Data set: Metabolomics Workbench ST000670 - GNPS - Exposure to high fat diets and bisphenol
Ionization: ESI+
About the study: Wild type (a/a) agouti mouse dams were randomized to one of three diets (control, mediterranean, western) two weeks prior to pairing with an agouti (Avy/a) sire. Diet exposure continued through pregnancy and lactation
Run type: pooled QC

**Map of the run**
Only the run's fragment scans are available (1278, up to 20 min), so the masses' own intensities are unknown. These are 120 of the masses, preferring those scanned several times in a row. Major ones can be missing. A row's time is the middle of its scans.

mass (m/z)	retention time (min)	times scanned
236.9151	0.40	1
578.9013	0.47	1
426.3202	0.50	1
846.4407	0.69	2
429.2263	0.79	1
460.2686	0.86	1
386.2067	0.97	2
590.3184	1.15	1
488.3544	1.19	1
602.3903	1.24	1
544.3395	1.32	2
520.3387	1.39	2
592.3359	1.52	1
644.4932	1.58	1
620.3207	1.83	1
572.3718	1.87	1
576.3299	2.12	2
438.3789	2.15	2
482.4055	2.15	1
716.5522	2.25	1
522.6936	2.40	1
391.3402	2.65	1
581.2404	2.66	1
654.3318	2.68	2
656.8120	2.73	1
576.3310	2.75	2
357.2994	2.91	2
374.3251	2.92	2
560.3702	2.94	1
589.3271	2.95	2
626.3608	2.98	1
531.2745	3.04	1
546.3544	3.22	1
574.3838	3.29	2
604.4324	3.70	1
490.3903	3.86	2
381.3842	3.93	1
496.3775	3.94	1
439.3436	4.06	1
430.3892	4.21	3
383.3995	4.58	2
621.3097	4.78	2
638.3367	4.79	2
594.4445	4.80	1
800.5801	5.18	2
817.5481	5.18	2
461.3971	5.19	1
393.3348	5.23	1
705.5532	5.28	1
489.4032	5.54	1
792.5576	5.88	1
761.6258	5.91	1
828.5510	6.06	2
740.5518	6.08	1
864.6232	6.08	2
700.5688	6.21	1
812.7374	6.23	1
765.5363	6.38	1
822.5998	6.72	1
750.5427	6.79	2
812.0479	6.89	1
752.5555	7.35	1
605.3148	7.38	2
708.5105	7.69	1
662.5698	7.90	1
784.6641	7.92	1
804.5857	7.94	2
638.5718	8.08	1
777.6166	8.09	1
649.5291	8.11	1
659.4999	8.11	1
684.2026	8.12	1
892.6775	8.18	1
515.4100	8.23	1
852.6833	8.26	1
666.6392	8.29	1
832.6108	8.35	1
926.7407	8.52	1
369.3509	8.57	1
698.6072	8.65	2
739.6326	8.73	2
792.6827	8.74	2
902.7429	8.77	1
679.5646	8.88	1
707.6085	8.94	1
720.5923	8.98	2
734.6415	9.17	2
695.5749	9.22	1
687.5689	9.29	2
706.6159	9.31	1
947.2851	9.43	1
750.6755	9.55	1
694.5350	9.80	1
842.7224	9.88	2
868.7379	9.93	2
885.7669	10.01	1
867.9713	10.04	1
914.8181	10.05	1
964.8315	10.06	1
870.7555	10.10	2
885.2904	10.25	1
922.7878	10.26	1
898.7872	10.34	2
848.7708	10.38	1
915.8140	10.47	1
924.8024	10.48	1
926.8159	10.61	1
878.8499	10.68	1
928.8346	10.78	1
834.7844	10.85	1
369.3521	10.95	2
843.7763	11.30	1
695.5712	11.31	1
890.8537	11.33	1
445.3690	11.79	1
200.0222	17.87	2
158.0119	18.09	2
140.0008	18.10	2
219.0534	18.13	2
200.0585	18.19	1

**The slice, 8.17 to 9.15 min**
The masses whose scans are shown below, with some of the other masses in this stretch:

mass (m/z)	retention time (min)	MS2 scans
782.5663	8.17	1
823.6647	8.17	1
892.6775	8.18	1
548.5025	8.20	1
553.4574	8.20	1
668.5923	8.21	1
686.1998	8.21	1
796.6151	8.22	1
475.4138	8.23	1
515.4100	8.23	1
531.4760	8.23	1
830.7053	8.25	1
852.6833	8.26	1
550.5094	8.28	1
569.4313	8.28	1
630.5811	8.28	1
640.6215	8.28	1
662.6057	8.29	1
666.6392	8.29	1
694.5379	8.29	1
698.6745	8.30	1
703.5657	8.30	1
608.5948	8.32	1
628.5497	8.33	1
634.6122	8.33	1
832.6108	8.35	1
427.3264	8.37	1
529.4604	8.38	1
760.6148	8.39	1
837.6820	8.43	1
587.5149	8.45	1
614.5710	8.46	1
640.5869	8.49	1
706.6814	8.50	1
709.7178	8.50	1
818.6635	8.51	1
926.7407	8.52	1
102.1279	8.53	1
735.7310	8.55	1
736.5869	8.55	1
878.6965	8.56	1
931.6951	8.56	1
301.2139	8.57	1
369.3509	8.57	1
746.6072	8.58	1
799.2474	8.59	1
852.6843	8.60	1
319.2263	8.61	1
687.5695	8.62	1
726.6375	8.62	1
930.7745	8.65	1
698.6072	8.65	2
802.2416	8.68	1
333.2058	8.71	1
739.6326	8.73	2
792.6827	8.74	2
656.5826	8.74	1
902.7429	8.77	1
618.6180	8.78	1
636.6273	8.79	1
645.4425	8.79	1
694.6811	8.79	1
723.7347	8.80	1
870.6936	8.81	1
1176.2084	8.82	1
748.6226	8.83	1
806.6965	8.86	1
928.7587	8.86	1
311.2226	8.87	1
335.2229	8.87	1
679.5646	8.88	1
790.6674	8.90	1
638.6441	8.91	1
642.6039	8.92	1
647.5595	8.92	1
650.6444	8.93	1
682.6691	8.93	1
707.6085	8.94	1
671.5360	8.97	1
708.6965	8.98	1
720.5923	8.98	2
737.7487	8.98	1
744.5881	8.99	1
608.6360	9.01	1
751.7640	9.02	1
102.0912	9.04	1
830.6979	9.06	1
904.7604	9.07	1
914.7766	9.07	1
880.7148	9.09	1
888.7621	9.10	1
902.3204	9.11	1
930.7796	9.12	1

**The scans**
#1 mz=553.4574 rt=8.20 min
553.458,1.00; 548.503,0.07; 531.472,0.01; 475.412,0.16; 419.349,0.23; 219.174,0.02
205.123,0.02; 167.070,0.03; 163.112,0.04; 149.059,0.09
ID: [M+Na]+ of C35H62O3; probably Irganox 1076, CCCCCCCCCCCCCCCCCCOC(=O)CCc1cc(C(C)(C)C)c(O)c(C(C)(C)C)c1 or a near isomer. Likely class: Fatty Acyls. Another ion of the same compound would help confirm this.
Peak formulas, by exact mass: 553.458 = precursor | 475.412 = C29H56NaO3+ | 219.174 = C15H23O+ | 205.123 = C13H17O2+ | 167.070 = C9H11O3+ | 163.112 = C11H15O+ | 149.059 = C9H9O2+

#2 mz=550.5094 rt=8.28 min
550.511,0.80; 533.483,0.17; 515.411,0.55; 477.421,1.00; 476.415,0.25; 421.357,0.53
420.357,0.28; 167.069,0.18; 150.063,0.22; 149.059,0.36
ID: Tentative composition C35H66NO3+. The selected precursor is its M+2 isotope peak.

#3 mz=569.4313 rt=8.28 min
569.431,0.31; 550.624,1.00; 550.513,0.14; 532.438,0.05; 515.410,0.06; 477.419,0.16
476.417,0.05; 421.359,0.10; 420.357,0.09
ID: Elutes with scan 1, and the two masses fit one molecule, C35H62O3, as [M+Na]+ there and [M+K]+ here. That would make the ion C35H62KO3+.

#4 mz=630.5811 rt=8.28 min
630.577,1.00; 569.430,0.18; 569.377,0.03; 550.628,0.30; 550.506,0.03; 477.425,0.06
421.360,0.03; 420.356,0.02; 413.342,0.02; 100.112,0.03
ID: Ion formula C39H77NNaO3+; adduct and structure open. This scan alone may not settle the call.

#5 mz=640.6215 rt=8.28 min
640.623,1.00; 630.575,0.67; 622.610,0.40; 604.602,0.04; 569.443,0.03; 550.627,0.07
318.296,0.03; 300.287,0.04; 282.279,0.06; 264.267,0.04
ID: Ion formula C40H82NO4+; adduct and structure open.

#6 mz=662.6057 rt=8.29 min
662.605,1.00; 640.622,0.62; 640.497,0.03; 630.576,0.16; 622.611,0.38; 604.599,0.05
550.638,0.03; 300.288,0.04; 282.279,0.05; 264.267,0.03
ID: Ion formula C40H81NNaO4+; adduct and structure open. Another ion of the same compound would help confirm this.

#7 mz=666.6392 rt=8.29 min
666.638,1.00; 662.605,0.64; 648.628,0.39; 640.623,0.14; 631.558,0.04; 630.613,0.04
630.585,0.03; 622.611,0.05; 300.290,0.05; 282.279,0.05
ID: Ion formula C42H84NO4+; adduct and structure open.

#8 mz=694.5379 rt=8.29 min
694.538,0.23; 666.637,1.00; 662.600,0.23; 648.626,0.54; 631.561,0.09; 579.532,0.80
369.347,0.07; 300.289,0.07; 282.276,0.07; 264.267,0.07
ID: Ion formula C37H77NO8P+; adduct and structure open. This scan alone may not settle the call. Much of the strong signal is not assigned to this ion.

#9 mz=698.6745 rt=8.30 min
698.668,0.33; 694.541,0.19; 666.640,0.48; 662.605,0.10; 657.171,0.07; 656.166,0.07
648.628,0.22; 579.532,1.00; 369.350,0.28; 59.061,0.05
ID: Likely inorganic or metal-containing ion.

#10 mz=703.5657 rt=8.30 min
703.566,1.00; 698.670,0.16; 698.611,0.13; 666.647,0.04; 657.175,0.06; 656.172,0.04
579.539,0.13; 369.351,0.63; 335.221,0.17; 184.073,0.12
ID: Formula candidates: C47H75O4+ 0.14.

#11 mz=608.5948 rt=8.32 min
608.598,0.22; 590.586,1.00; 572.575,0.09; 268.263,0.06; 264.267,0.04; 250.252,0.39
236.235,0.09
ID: Ion formula C39H78NO3+; adduct and structure open.
Peak formulas, by exact mass: 608.598 = precursor | 590.586 = C39H76NO2+ | 572.575 = C39H74NO+ | 268.263 = C17H34NO+ | 264.267 = C18H34N+ | 250.252 = C17H32N+

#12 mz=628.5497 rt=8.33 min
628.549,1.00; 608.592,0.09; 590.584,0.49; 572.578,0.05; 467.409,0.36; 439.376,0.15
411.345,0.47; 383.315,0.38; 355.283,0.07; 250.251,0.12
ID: Tentative composition C37H74NO6+. The call may need more than this one scan.
Peak formulas, by exact mass: 628.549 = precursor | 467.409 = C29H55O4+ | 439.376 = C27H51O4+ | 411.345 = C25H47O4+ | 383.315 = C23H43O4+ | 355.283 = C21H39O4+ | 250.251 = C17H32N+

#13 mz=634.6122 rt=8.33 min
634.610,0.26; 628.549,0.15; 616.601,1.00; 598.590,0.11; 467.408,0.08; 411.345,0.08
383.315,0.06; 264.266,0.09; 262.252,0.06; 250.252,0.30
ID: Likely formula C41H79NO3 ([M+H]+, ion C41H80NO3+).
Peak formulas, by exact mass: 634.610 = precursor | 616.601 = C41H78NO2+ | 598.590 = C41H76NO+ | 264.266 = C18H34N+ | 262.252 = C18H32N+ | 250.252 = C17H32N+

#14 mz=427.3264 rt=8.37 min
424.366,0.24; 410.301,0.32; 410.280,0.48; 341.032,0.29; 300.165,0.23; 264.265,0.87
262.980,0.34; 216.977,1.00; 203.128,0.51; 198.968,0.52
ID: Precursor loses NH3 to 410.301.

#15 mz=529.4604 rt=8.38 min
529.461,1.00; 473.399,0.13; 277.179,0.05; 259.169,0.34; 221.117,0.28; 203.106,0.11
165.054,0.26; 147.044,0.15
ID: [M+H]+ of C35H60O3; a weak lead is CCCCCCCCCCCCCCCCCCOC(=O)C=Cc1cc(C(C)(C)C)c(O)c(C(C)(C)C)c1 or something close to it.
Peak formulas, by exact mass: 529.461 = precursor | 473.399 = C31H53O3+ | 277.179 = C17H25O3+ | 259.169 = C17H23O2+ | 221.117 = C13H17O3+ | 203.106 = C13H15O2+ | 165.054 = C9H9O3+ | 147.044 = C9H7O2+

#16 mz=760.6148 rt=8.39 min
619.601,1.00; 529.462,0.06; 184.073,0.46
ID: Ion formula C43H87NO7P+; adduct and structure open.
Peak formulas, by exact mass: 619.601 = C41H79O3+ | 184.073 = C5H15NO4P+

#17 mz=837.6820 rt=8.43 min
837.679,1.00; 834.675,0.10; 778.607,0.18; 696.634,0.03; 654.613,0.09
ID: Likely formula C47H95N2O6P ([M+Na]+, ion C47H95N2NaO6P+).
Peak formulas, by exact mass: 837.679 = precursor | 778.607 = C44H86NNaO6P+

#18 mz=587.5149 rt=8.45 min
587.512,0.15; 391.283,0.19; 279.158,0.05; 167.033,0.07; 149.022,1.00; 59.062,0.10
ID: Formula candidates: C35H72O4P+ 0.12.

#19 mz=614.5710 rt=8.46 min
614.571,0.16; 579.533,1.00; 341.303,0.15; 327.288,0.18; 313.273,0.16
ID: Tentative composition C37H76NO5+.
Peak formulas, by exact mass: 614.571 = precursor | 579.533 = C37H71O4+ | 341.303 = C21H41O3+ | 327.288 = C20H39O3+ | 313.273 = C19H37O3+

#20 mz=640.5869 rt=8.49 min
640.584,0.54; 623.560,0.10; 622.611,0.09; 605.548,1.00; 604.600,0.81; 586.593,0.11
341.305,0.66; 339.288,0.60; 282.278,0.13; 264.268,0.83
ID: Ion formula C39H78NO5+; adduct and structure open. Likely class: Glycerolipids.
Peak formulas, by exact mass: 640.584 = precursor | 623.560 = C39H75O5+ | 605.548 = C39H73O4+ | 341.305 = C21H41O3+ | 339.288 = C21H39O3+ | 282.278 = C18H36NO+ | 264.268 = C18H34N+

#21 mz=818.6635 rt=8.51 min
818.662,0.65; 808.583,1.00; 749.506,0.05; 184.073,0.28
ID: Tentative composition C46H93NO8P+.

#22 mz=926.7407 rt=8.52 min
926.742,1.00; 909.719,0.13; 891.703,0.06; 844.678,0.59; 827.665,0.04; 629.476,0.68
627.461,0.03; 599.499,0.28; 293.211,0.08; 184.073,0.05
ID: Tentative composition C55H101NNaO8+. Another ion of the same compound would help confirm this.
Peak formulas, by exact mass: 926.742 = precursor | 909.719 = C55H98NaO8+ | 627.461 = C37H64NaO6+

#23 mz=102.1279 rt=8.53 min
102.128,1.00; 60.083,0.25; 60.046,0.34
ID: Tentative composition C6H16N+.

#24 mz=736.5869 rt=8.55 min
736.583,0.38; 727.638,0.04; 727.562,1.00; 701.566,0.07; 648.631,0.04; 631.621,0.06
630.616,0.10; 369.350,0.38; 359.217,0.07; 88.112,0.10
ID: Tentative composition C47H78NO5+. This scan alone may not settle the call.

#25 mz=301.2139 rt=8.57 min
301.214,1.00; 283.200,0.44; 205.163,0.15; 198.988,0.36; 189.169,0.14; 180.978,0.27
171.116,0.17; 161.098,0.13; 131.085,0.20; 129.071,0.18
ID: No annotation.

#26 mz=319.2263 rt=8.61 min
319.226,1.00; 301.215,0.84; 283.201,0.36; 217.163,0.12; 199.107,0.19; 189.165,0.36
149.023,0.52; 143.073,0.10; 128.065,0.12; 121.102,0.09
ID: Ion formula C20H31O3+; adduct and structure open.
Ranked candidates for C20H30O3 [M+H]+: Galanolactone, CC1(C)CCCC2(C)C1CCC1(CO1)C2CC=C1CCOC1=O (0.13) | Aframodial, CC1(C)CCCC2(C)C1CCC1(CO1)C2CC=C(C=O)CC=O (0.03) | none of these (0.84)
Peak formulas, by exact mass: 319.226 = precursor | 301.215 = C20H29O2+ | 189.165 = C14H21+ | 149.023 = C8H5O3+ | 121.102 = C9H13+

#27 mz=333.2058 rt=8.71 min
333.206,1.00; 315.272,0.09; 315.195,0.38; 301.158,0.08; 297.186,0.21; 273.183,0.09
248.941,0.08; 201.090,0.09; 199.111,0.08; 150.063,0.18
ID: Likely formula C20H28O4 ([M+H]+, ion C20H29O4+).

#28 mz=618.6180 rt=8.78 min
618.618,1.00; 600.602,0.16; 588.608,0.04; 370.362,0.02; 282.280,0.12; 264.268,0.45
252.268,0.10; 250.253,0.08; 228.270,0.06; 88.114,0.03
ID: Ion formula C41H80NO2+; adduct and structure open.
Peak formulas, by exact mass: 618.618 = precursor | 588.608 = C40H78NO+ | 282.280 = C18H36NO+ | 264.268 = C18H34N+ | 252.268 = C17H34N+ | 250.253 = C17H32N+ | 228.270 = C15H34N+

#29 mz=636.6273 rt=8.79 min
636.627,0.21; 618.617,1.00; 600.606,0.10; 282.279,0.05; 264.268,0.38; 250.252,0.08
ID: [M+H]+ of Cer 18:1;O2/23:0, C41H81NO3 (rule-based lipid annotation).
Peak formulas, by exact mass: 636.627 = precursor | 618.617 = C41H80NO2+ | 600.606 = C41H78NO+ | 282.279 = C18H36NO+ | 264.268 = C18H34N+ | 250.252 = C17H32N+

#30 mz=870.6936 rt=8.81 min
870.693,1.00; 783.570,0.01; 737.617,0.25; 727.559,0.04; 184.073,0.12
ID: [M+H]+ of PC 42:2, C50H96NO8P.
Peak formulas, by exact mass: 870.693 = precursor | 737.617 = C45H86O5P+ | 727.559 = C42H80O7P+ | 184.073 = C5H15NO4P+

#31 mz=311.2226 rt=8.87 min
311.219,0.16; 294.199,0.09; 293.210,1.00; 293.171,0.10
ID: Precursor loses H2O to 293.210. Formula candidates: C18H31O4+ 0.93. The first would be C18H30O4 as [M+H]+.

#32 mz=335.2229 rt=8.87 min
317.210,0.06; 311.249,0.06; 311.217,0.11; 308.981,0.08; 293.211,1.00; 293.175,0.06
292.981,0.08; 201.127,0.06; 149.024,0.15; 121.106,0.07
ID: Likely formula C20H30O4 ([M+H]+, ion C20H31O4+).
Peak formulas, by exact mass: 317.210 = C20H29O3+ | 293.211 = C18H29O3+ | 293.175 = C17H25O4+ | 201.127 = C14H17O+ | 149.024 = C8H5O3+

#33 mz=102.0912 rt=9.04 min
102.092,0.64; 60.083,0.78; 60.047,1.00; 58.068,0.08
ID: Tentative composition C5H12NO+.

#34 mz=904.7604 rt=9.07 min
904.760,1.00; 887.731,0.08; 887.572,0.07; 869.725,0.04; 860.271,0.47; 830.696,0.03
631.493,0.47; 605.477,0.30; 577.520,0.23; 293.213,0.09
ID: Ion formula C55H102NO8+; adduct and structure open.
Peak formulas, by exact mass: 904.760 = precursor | 887.731 = C55H99O8+ | 869.725 = C55H97O7+ | 631.493 = C39H67O6+ | 605.477 = C37H65O6+ | 577.520 = C37H69O4+ | 293.213 = C18H29O3+

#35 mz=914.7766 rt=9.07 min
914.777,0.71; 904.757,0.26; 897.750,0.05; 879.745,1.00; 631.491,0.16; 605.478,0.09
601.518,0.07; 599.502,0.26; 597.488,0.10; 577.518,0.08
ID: Tentative composition C57H104NO7+.
Peak formulas, by exact mass: 914.777 = precursor | 897.750 = C57H101O7+ | 879.745 = C57H99O6+ | 631.491 = C39H67O6+ | 605.478 = C37H65O6+ | 601.518 = C39H69O4+ | 599.502 = C39H67O4+ | 597.488 = C39H65O4+ | 577.518 = C37H69O4+

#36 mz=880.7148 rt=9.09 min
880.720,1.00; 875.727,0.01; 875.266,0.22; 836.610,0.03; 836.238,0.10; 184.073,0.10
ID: Tentative composition C52H99NO7P+.

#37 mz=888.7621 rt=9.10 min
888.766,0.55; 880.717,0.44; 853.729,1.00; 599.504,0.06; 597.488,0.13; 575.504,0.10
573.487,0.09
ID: Tentative composition C55H102NO7+.
Peak formulas, by exact mass: 888.766 = precursor | 853.729 = C55H97O6+ | 599.504 = C39H67O4+ | 575.504 = C37H67O4+ | 573.487 = C37H65O4+

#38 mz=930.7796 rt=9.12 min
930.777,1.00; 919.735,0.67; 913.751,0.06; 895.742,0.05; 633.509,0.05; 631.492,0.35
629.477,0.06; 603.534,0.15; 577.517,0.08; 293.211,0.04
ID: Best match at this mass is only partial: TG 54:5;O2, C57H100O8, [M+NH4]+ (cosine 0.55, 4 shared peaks).

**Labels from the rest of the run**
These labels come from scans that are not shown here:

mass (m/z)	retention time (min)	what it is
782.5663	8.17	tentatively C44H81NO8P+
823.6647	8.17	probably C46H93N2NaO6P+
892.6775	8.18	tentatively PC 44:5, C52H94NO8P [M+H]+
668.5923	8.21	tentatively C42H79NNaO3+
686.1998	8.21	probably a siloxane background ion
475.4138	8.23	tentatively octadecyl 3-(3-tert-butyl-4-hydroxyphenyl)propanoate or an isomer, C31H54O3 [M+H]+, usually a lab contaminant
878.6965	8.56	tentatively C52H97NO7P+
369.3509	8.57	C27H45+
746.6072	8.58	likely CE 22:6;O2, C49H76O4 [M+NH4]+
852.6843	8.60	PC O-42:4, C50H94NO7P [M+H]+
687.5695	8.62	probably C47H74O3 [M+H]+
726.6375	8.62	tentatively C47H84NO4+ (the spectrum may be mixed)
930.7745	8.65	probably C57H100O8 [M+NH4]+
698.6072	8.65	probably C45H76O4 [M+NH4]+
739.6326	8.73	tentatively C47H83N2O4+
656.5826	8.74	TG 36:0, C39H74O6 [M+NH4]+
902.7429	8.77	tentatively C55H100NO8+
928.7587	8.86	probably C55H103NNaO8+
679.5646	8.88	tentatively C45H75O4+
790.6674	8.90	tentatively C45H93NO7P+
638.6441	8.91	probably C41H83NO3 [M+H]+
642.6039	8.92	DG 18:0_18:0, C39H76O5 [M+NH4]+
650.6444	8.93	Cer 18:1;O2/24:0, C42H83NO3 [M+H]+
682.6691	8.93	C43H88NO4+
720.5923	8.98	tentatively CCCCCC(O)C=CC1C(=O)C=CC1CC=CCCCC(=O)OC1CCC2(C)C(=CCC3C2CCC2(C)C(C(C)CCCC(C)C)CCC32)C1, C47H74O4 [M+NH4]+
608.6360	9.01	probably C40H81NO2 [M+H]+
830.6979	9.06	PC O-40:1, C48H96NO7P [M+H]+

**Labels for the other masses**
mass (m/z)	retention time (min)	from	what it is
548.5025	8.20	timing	probably [M+NH4]+ of the molecule that gives 553.4574 (likely Irganox 1076 or an isomer), usually a lab contaminant
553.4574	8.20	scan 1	likely Irganox 1076 or an isomer, C35H62O3 [M+Na]+, usually a lab contaminant
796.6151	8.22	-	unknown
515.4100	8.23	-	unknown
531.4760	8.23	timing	probably [M+H]+ of the molecule that gives 553.4574 (likely Irganox 1076 or an isomer), usually a lab contaminant
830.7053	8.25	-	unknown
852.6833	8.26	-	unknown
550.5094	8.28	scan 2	perhaps an isotope peak of C35H66NO3+
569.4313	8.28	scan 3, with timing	probably [M+K]+ of the molecule that gives 553.4574 (likely Irganox 1076 or an isomer), usually a lab contaminant
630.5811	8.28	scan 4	probably C39H77NNaO3+
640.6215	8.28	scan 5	probably C40H82NO4+
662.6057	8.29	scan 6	probably C40H81NNaO4+
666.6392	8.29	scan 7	probably C42H84NO4+
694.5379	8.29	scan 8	probably C37H77NO8P+ (the spectrum may be mixed)
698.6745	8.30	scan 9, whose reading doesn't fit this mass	unknown
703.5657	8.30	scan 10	unknown
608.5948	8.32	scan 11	C39H78NO3+
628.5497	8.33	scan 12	tentatively C37H74NO6+
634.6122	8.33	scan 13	probably C41H79NO3 [M+H]+
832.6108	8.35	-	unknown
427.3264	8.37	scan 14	unknown
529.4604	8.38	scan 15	tentatively CCCCCCCCCCCCCCCCCCOC(=O)C=Cc1cc(C(C)(C)C)c(O)c(C(C)(C)C)c1 or an isomer, C35H60O3 [M+H]+, usually a lab contaminant
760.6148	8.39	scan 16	C43H87NO7P+
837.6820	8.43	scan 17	probably C47H95N2O6P [M+Na]+
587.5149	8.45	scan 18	unknown
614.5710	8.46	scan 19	tentatively C37H76NO5+
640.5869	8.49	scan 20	C39H78NO5+
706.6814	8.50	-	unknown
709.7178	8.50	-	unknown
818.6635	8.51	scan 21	tentatively C46H93NO8P+
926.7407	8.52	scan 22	tentatively C55H101NNaO8+
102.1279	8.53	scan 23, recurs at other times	tentatively C6H16N+ (perhaps background, or a peak's tail)
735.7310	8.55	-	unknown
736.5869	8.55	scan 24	tentatively C47H78NO5+
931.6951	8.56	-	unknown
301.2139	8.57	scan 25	unknown
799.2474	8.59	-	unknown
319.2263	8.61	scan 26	C20H31O3+
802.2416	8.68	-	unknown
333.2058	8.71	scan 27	probably C20H28O4 [M+H]+
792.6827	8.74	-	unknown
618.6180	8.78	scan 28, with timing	probably [M+H-H2O]+ of the molecule that gives 636.6273 (Cer 18:1;O2/23:0)
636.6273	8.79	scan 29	Cer 18:1;O2/23:0, C41H81NO3 [M+H]+
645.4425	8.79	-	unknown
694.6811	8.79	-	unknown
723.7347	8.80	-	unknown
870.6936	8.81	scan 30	PC 42:2, C50H96NO8P [M+H]+
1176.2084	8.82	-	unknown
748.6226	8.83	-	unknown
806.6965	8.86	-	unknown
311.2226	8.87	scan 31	unknown
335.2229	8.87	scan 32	probably C20H30O4 [M+H]+
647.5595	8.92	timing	probably [M+Na]+ of the molecule that gives 642.6039 (DG 18:0_18:0)
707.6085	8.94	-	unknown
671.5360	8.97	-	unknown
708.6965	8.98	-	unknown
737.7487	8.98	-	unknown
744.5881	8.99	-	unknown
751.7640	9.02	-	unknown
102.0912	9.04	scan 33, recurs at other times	tentatively C5H12NO+ (perhaps background, or a peak's tail)
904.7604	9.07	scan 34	C55H102NO8+
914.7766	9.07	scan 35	tentatively C57H104NO7+
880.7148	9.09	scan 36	tentatively C52H99NO7P+
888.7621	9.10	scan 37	tentatively C55H102NO7+
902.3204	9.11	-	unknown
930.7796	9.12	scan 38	unknown

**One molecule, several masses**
- At 8.20 min, 4 masses probably come from one molecule, likely Irganox 1076 or an isomer (C35H62O3), usually a lab contaminant: 553.4574 [M+Na]+, 531.4760 [M+H]+, 548.5025 [M+NH4]+ and 569.4313 [M+K]+.
- At 8.79 min, 2 masses probably come from one molecule, Cer 18:1;O2/23:0 (C41H81NO3): 636.6273 [M+H]+ and 618.6180 [M+H-H2O]+.
- At 8.92 min, 2 masses probably come from one molecule, DG 18:0_18:0 (C39H76O5): 642.6039 [M+NH4]+ and 647.5595 [M+Na]+.